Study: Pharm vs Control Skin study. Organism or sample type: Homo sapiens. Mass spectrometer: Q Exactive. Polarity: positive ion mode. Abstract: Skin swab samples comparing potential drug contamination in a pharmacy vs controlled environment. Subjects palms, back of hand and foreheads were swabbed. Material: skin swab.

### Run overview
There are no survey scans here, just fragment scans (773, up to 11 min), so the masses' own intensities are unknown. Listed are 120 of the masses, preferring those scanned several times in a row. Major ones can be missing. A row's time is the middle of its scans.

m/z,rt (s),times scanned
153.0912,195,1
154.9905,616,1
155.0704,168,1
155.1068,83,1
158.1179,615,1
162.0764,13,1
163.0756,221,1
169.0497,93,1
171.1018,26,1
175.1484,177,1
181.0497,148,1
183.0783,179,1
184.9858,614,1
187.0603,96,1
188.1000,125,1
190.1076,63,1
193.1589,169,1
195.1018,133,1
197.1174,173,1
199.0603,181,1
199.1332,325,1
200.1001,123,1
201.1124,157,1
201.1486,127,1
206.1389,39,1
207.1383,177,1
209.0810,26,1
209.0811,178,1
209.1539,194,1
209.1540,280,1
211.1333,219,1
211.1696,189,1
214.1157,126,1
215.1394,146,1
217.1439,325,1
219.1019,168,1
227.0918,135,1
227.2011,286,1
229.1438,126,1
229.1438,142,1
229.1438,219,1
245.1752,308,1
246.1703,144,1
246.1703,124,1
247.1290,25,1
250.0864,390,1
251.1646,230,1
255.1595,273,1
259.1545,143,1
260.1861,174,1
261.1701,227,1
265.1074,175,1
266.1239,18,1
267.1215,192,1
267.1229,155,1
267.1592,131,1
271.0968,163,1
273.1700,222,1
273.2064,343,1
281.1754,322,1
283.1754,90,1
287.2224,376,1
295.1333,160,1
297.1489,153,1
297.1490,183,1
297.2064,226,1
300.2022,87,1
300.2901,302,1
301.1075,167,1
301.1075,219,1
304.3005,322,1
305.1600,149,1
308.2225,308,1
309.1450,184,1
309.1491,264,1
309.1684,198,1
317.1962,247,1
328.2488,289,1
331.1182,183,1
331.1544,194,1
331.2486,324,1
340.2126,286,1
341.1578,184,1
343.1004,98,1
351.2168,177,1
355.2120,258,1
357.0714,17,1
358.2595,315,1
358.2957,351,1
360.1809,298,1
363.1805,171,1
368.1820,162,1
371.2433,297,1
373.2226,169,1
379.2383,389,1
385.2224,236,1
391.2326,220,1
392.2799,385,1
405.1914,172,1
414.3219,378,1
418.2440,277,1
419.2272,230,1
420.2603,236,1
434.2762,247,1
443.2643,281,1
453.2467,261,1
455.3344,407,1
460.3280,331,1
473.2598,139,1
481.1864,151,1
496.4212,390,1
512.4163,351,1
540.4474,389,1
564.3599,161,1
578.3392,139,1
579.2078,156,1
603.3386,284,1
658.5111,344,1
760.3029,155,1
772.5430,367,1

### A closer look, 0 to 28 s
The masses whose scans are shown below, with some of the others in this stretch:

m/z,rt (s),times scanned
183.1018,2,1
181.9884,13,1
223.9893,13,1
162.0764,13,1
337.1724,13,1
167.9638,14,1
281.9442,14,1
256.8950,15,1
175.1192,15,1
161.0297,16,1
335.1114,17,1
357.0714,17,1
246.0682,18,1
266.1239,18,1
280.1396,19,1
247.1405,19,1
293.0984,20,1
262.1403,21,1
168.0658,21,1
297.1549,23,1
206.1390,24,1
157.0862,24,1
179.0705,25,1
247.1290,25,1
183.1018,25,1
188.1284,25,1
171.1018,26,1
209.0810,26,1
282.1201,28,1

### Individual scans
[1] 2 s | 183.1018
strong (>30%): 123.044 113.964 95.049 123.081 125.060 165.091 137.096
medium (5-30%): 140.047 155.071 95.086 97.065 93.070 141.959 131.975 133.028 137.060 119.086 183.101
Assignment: Ion C10H15O3+, likely [M+H]+ of C10H14O3; structure open. Confidence 0.80.
Peak assignments: 93.070 C7H9+ loss of C3H6O3; 95.049 C6H7O+ loss of C4H8O2; 95.086 C7H11+ loss of C3H4O3; 97.065 C6H9O+ loss of C4H6O2; 119.086 C9H11+ loss of CH2O2 + H2O; 123.044 C7H7O2+ loss of C3H8O; 123.081 C8H11O+ loss of C2H4O2; 125.060 C7H9O2+ loss of C3H6O; 137.060 C8H9O2+ loss of C2H6O; 137.096 C9H13O+ loss of CH2O2; 140.047 C7H8O3+•; 155.071 C8H11O3+ loss of C2H4; 165.091 C10H13O2+ loss of H2O; 183.101 C10H15O3+ precursor

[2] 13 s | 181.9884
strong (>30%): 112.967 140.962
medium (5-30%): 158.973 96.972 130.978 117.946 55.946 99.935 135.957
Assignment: Reads as inorganic or metal-containing ion. Confidence 0.80.

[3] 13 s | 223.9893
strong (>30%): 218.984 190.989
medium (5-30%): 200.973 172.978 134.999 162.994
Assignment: Reads as metal adduct ion. Confidence 0.58.

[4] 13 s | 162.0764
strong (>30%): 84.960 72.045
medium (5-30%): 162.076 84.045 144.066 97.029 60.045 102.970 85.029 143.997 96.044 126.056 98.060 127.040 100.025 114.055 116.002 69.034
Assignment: The ion is C6H12NO4+. Confidence 1.00.
Peak assignments: 60.045 C2H6NO+ loss of C4H6O3; 69.034 C4H5O+ loss of C2H7NO3; 72.045 C3H6NO+ loss of C3H6O3; 84.045 C4H6NO+ loss of C2H6O3; 85.029 C4H5O2+ loss of C2H7NO2; 96.044 C5H6NO+; 97.029 C5H5O2+; 98.060 C5H8NO+ loss of CH2O2 + H2O; 114.055 C5H8NO2+ loss of CH4O2; 126.056 C6H8NO2+ loss of 2 H2O; 127.040 C6H7O3+ loss of H2O + NH3; 144.066 C6H10NO3+ loss of H2O; 162.076 C6H12NO4+ precursor

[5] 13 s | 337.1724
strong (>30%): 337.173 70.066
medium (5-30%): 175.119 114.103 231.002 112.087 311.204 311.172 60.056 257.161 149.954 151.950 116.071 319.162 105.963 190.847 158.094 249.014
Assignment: Ion C12H25N4O7+, likely [M+H]+ of C12H24N4O7; structure open. Confidence 0.80. Class: Carboxylic acids and derivatives.
Peak assignments: 70.066 C4H8N+; 112.087 C5H10N3+; 114.103 C5H12N3+; 116.071 C5H10NO2+; 175.119 C6H15N4O2+ loss of C6H10O5; 257.161 C11H21N4O3+ loss of CH4O4; 319.162 C12H23N4O6+ loss of H2O; 337.173 C12H25N4O7+ precursor
Candidates for C12H24N4O7 [M+H]+, with the chance of each: NC(N)=NCCCC(NCC(=O)C(O)C(O)C(O)CO)C(=O)O: 34%; N2-Fructopyranosylarginine, N=C(N)NCCCC(NCC1(O)OCC(O)C(O)C1O)C(=O)O: 17%; NC(N)=NCCCC(N)C(=O)OCC1OC(O)C(O)C(O)C1O: 10%; NC(N)=NCCCC(NC1(CO)OCC(O)C(O)C1O)C(=O)O: 3%; NC(N)=NCCCC(NC1(CO)OC(CO)C(O)C1O)C(=O)O: 3%; not listed: 33%

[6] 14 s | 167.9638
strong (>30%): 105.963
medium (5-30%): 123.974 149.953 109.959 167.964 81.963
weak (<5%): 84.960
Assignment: Reads as inorganic or metal-containing ion. Confidence 0.80.

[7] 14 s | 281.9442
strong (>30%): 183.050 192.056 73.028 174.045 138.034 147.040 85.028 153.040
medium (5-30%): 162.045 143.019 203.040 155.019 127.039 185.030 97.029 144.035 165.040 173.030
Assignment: Unassigned.

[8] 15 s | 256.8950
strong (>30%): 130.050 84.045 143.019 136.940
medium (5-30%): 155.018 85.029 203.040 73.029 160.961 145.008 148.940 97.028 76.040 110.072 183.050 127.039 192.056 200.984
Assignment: Unassigned.

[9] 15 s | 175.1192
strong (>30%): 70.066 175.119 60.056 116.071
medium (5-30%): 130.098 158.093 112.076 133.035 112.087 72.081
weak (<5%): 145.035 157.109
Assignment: Arginine, C6H14N4O2, [M+H]+, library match (level 2). SMILES N=C(N)NCCCC(N)C(=O)O.
Peak assignments: 70.066 C4H8N+ loss of C2H7N3O2; 72.081 C4H10N+ loss of C2H5N3O2; 112.087 C5H10N3+ loss of CH5NO2; 116.071 C5H10NO2+ loss of CH5N3; 130.098 C5H12N3O+ loss of CH3NO; 157.109 C6H13N4O+ loss of H2O; 158.093 C6H12N3O2+ loss of NH3; 175.119 C6H15N4O2+ precursor

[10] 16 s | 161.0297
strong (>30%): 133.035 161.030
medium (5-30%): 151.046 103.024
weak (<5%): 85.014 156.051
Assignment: Reads as magnesium adduct ion (MgC4H9O5+). Confidence 0.94.

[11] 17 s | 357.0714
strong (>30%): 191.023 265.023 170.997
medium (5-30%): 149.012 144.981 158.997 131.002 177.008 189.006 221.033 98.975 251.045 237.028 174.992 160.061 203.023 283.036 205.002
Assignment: Reads as metal adduct ion. Confidence 0.77.

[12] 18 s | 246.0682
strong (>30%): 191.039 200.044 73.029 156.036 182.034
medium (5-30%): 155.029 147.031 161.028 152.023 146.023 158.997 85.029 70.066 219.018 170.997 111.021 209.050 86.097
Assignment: Unknown.

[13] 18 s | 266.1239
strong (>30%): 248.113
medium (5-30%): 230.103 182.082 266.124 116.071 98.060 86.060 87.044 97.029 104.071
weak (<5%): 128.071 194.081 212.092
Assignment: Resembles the [M+H]+ spectrum of a known compound (O=CC(NCC(O)CO)C(O)C(O)C(O)CO, m/z 254.1234); the precursor differs by +C. So [M+H]+ of C10H19NO7. Treat the relationship as a lead only.
Peak assignments: 86.060 C4H8NO+ loss of C6H12O6; 97.029 C5H5O2+; 98.060 C5H8NO+ loss of C5H12O6; 104.071 C4H10NO2+ loss of C6H10O5; 116.071 C5H10NO2+ loss of C5H10O5; 128.071 C6H10NO2+ loss of C4H10O5; 182.082 C9H12NO3+; 194.081 C10H12NO3+; 212.092 C10H14NO4+ loss of 3 H2O; 230.103 C10H16NO5+ loss of 2 H2O; 248.113 C10H18NO6+ loss of H2O; 266.124 C10H20NO7+ precursor

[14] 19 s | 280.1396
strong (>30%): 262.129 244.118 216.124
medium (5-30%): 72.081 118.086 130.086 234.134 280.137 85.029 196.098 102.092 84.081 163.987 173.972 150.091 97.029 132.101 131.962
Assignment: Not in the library, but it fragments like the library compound (CC(C)(C)C(N)C(=O)OCC(=O)C(O)C(O)C(O)CO) offset by -14.0157 = -CH2. Formula C11H21NO7, [M+H]+. The link is tentative.
Peak assignments: 72.081 C4H10N+; 84.081 C5H10N+ loss of C6H12O7; 85.029 C4H5O2+ loss of C7H17NO5; 97.029 C5H5O2+; 102.092 C5H12NO+ loss of C6H10O6; 118.086 C5H12NO2+ loss of C6H10O5; 130.086 C6H12NO2+ loss of C5H10O5; 150.091 C9H12NO+; 196.098 C10H14NO3+; 216.124 C10H18NO4+ loss of CH2O2 + H2O; 234.134 C10H20NO5+ loss of CH2O2; 244.118 C11H18NO5+ loss of 2 H2O; 262.129 C11H20NO6+ loss of H2O; 280.137 C11H22NO7+ precursor

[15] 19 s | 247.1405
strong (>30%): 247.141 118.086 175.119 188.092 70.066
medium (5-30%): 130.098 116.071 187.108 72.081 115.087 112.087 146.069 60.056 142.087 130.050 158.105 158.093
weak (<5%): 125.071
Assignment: Ion C9H19N4O4+, likely [M+H]+ of C9H18N4O4; structure open. Confidence 0.91.
Peak assignments: 70.066 C4H8N+ loss of C5H11N3O4; 72.081 C4H10N+ loss of C5H9N3O4; 112.087 C5H10N3+ loss of C4H9NO4; 115.087 C5H11N2O+ loss of C4H8N2O3; 116.071 C5H10NO2+ loss of C4H9N3O2; 118.086 C5H12NO2+ loss of C4H7N3O2; 125.071 C6H9N2O+ loss of C3H10N2O3; 130.050 C5H8NO3+ loss of C4H11N3O; 130.098 C5H12N3O+ loss of C4H7NO3; 142.087 C7H12NO2+ loss of C2H7N3O2; 158.093 C6H12N3O2+ loss of C3H7NO2; 175.119 C6H15N4O2+ loss of C3H4O2; 187.108 C8H15N2O3+ loss of CH4N2O; 188.092 C8H14NO4+ loss of CH5N3; 247.141 C9H19N4O4+ precursor
Candidates for C9H18N4O4 [M+H]+, with the chance of each: CC(O)C(=O)NC(CCCNC(=N)N)C(=O)O (in silico): 13%; not listed: 87%

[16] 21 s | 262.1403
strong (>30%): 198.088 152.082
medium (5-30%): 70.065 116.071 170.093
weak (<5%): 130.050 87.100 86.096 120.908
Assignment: Best ion formula, uncertain: C10H20N3O5+. This ion alone may not settle the call. Confidence 0.58.
Peak assignments: 70.065 C4H8N+ loss of C6H12N2O5; 86.096 C5H12N+ loss of C5H8N2O5; 116.071 C5H10NO2+ loss of C5H10N2O3; 130.050 C5H8NO3+ loss of C5H12N2O2; 152.082 C7H10N3O+; 170.093 C7H12N3O2+ loss of C3H8O3; 198.088 C8H12N3O3+

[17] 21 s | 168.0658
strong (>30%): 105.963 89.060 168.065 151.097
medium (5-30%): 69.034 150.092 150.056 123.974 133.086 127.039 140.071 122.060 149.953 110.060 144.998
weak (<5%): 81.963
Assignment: The ion is C8H10NO3+.

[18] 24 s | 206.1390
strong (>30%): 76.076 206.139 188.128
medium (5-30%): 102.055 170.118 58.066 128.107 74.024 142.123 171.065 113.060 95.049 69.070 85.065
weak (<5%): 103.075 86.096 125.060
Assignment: Level 2: Dexpanthenol | C9H19NO4 | [M+H]+ | CC(C)(CO)C(O)C(=O)NCCCO.
Peak assignments: 58.066 C3H8N+ loss of C6H12O4; 69.070 C5H9+ loss of C4H11NO4; 74.024 C2H4NO2+ loss of C7H16O2; 76.076 C3H10NO+ loss of C6H10O3; 85.065 C5H9O+ loss of C4H11NO3; 95.049 C6H7O+; 102.055 C4H8NO2+ loss of C5H12O2; 103.075 C5H11O2+ loss of C4H9NO2; 113.060 C6H9O2+; 142.123 C8H16NO+ loss of CH2O2 + H2O; 170.118 C9H16NO2+ loss of 2 H2O; 188.128 C9H18NO3+ loss of H2O; 206.139 C9H20NO4+ precursor

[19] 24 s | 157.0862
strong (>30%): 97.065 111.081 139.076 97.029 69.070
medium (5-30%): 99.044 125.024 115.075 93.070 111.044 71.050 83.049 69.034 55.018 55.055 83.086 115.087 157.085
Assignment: Ion C8H13O3+, likely [M+H]+ of C8H12O3; structure open. Confidence 0.78.
Peak assignments: 55.018 C3H3O+ loss of C5H10O2; 55.055 C4H7+ loss of C4H6O3; 69.034 C4H5O+ loss of C4H8O2; 69.070 C5H9+ loss of C3H4O3; 71.050 C4H7O+ loss of C4H6O2; 83.049 C5H7O+ loss of C3H6O2; 83.086 C6H11+ loss of C2H2O3; 93.070 C7H9+ loss of CH2O2 + H2O; 97.029 C5H5O2+ loss of C3H8O; 97.065 C6H9O+ loss of C2H4O2; 99.044 C5H7O2+ loss of C3H6O; 111.044 C6H7O2+ loss of C2H6O; 111.081 C7H11O+ loss of CH2O2; 115.075 C6H11O2+ loss of C2H2O; 139.076 C8H11O2+ loss of H2O; 157.085 C8H13O3+ precursor

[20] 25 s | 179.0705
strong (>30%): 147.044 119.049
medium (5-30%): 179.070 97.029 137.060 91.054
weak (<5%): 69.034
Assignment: The ion is C10H11O3+. Confidence 1.00.
Peak assignments: 69.034 C4H5O+ loss of C6H6O2; 91.054 C7H7+ loss of C3H4O3; 97.029 C5H5O2+ loss of C5H6O; 119.049 C8H7O+ loss of C2H4O2; 137.060 C8H9O2+ loss of C2H2O; 147.044 C9H7O2+ loss of CH4O; 179.070 C10H11O3+ precursor

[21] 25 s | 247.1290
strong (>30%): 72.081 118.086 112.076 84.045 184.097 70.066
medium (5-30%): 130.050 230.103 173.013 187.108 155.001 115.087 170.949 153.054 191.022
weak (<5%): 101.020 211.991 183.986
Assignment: Tentatively gamma-glutamylvaline, CC(C)C(NC(=O)CCC(N)C(=O)O)C(=O)O (C10H18N2O5, [M+H]+). Confidence 0.67. Class: Carboxylic acids and derivatives.
Peak assignments: 70.066 C4H8N+ loss of C6H11NO5; 72.081 C4H10N+ loss of C6H9NO5; 84.045 C4H6NO+ loss of C6H13NO4; 112.076 C6H10NO+ loss of C4H9NO4; 115.087 C5H11N2O+ loss of C5H8O4; 118.086 C5H12NO2+ loss of C5H7NO3; 130.050 C5H8NO3+ loss of C5H11NO2; 153.054 C8H9O3+; 184.097 C9H14NO3+ loss of CH5NO2; 187.108 C8H15N2O3+ loss of C2H4O2; 230.103 C10H16NO5+ loss of NH3
Candidates for C10H18N2O5 [M+H]+, with the chance of each: gamma-glutamylvaline, CC(C)C(NC(=O)CCC(N)C(=O)O)C(=O)O: 67%; 2-amino-5-[[(1S)-1-carboxybutyl]amino]-5-oxopentanoic acid, CCCC(NC(=O)CCC(N)C(=O)O)C(=O)O: 4%; not listed: 29%

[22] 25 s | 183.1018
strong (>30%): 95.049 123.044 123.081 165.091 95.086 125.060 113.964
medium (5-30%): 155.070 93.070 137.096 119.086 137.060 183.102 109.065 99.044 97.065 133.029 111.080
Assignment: The ion is C10H15O3+. Confidence 1.00.
Peak assignments: 93.070 C7H9+ loss of C3H6O3; 95.049 C6H7O+ loss of C4H8O2; 95.086 C7H11+ loss of C3H4O3; 97.065 C6H9O+ loss of C4H6O2; 99.044 C5H7O2+ loss of C5H8O; 109.065 C7H9O+ loss of C3H6O2; 111.080 C7H11O+ loss of C3H4O2; 119.086 C9H11+ loss of CH2O2 + H2O; 123.044 C7H7O2+ loss of C3H8O; 123.081 C8H11O+ loss of C2H4O2; 125.060 C7H9O2+ loss of C3H6O; 137.060 C8H9O2+ loss of C2H6O; 137.096 C9H13O+ loss of CH2O2; 155.070 C8H11O3+ loss of C2H4; 165.091 C10H13O2+ loss of H2O; 183.102 C10H15O3+ precursor

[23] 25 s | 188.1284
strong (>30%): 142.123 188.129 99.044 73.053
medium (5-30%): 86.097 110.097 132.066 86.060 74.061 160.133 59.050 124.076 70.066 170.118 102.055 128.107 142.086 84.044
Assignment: Elutes with scan 18, and the two masses fit one molecule, C9H19NO4, as [M+H]+ there and [M+H-H2O]+ here. So this ion is probably C9H18NO3+.
Peak assignments: 59.050 C3H7O+ loss of C6H11NO2; 70.066 C4H8N+ loss of C5H10O3; 74.061 C3H8NO+ loss of C6H10O2; 84.044 C4H6NO+ loss of C5H12O2; 86.060 C4H8NO+ loss of C5H10O2; 86.097 C5H12N+ loss of C4H6O3; 99.044 C5H7O2+ loss of C4H11NO; 102.055 C4H8NO2+ loss of C5H10O; 110.097 C7H12N+ loss of C2H6O3; 124.076 C7H10NO+; 128.107 C7H14NO+ loss of C2H4O2; 132.066 C5H10NO3+ loss of C4H8; 142.086 C7H12NO2+ loss of C2H6O; 142.123 C8H16NO+ loss of CH2O2; 160.133 C8H18NO2+ loss of CO; 170.118 C9H16NO2+ loss of H2O; 188.129 C9H18NO3+ precursor

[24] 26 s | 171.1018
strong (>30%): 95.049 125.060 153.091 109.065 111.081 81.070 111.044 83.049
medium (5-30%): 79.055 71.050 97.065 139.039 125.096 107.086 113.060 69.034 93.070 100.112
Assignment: Ion C9H15O3+, likely [M+H]+ of C9H14O3; structure open. Confidence 0.85.
Peak assignments: 69.034 C4H5O+ loss of C5H10O2; 71.050 C4H7O+ loss of C5H8O2; 79.055 C6H7+ loss of C3H8O3; 81.070 C6H9+ loss of C3H6O3; 83.049 C5H7O+ loss of C4H8O2; 93.070 C7H9+ loss of C2H6O3; 95.049 C6H7O+ loss of C3H8O2; 97.065 C6H9O+ loss of C3H6O2; 107.086 C8H11+ loss of CH2O2 + H2O; 109.065 C7H9O+ loss of C2H6O2; 111.044 C6H7O2+ loss of C3H8O; 111.081 C7H11O+ loss of C2H4O2; 113.060 C6H9O2+ loss of C3H6O; 125.060 C7H9O2+ loss of C2H6O; 125.096 C8H13O+ loss of CH2O2; 153.091 C9H13O2+ loss of H2O

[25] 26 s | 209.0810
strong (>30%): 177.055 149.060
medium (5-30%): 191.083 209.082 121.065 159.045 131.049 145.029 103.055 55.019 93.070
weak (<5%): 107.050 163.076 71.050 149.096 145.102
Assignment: The ion is C11H13O4+. Confidence 1.00.
Peak assignments: 55.019 C3H3O+ loss of C8H10O3; 71.050 C4H7O+ loss of C7H6O3; 93.070 C7H9+ loss of C4H4O4; 103.055 C8H7+ loss of C3H6O4; 107.050 C7H7O+ loss of C4H6O3; 121.065 C8H9O+ loss of C3H4O3; 131.049 C9H7O+ loss of C2H6O3; 145.029 C9H5O2+; 149.060 C9H9O2+ loss of C2H4O2; 159.045 C10H7O2+; 163.076 C10H11O2+ loss of CH2O2; 177.055 C10H9O3+ loss of CH4O; 209.082 C11H13O4+ precursor

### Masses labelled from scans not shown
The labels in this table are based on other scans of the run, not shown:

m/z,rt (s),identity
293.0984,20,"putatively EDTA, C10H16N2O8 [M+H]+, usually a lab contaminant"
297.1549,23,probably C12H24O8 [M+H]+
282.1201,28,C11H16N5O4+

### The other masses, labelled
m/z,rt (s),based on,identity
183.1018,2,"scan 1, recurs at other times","probably C10H14O3 [M+H]+ (perhaps background, or a peak's tail)"
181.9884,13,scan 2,probably an inorganic or metal-containing ion
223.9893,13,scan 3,probably a metal adduct ion
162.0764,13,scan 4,C6H12NO4+
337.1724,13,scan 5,probably C12H24N4O7 [M+H]+
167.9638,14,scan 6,probably an inorganic or metal-containing ion
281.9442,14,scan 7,not assigned
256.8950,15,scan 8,not assigned
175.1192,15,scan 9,"putatively Arginine, C6H14N4O2 [M+H]+"
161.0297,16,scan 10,probably a magnesium adduct ion
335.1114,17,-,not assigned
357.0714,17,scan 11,probably a metal adduct ion
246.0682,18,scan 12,not assigned
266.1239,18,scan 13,probably C10H19NO7 [M+H]+
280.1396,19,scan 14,probably C11H21NO7 [M+H]+
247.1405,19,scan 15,probably C9H18N4O4 [M+H]+
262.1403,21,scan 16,tentatively C10H20N3O5+
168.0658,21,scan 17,probably C8H10NO3+
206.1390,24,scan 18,"putatively Dexpanthenol, C9H19NO4 [M+H]+"
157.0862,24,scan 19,probably C8H12O3 [M+H]+
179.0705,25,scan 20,C10H11O3+
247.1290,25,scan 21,"tentatively gamma-glutamylvaline, C10H18N2O5 [M+H]+"
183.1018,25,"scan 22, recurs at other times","C10H15O3+ (perhaps background, or a peak's tail)"
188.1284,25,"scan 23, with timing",probably [M+H-H2O]+ of the molecule that gives 206.1390 (putatively Dexpanthenol)
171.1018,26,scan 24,probably C9H14O3 [M+H]+
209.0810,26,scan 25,C11H13O4+

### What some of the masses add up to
- At 24 s, 2 masses probably come from one molecule, putatively Dexpanthenol (C9H19NO4): 206.1390 [M+H]+ and 188.1284 [M+H-H2O]+.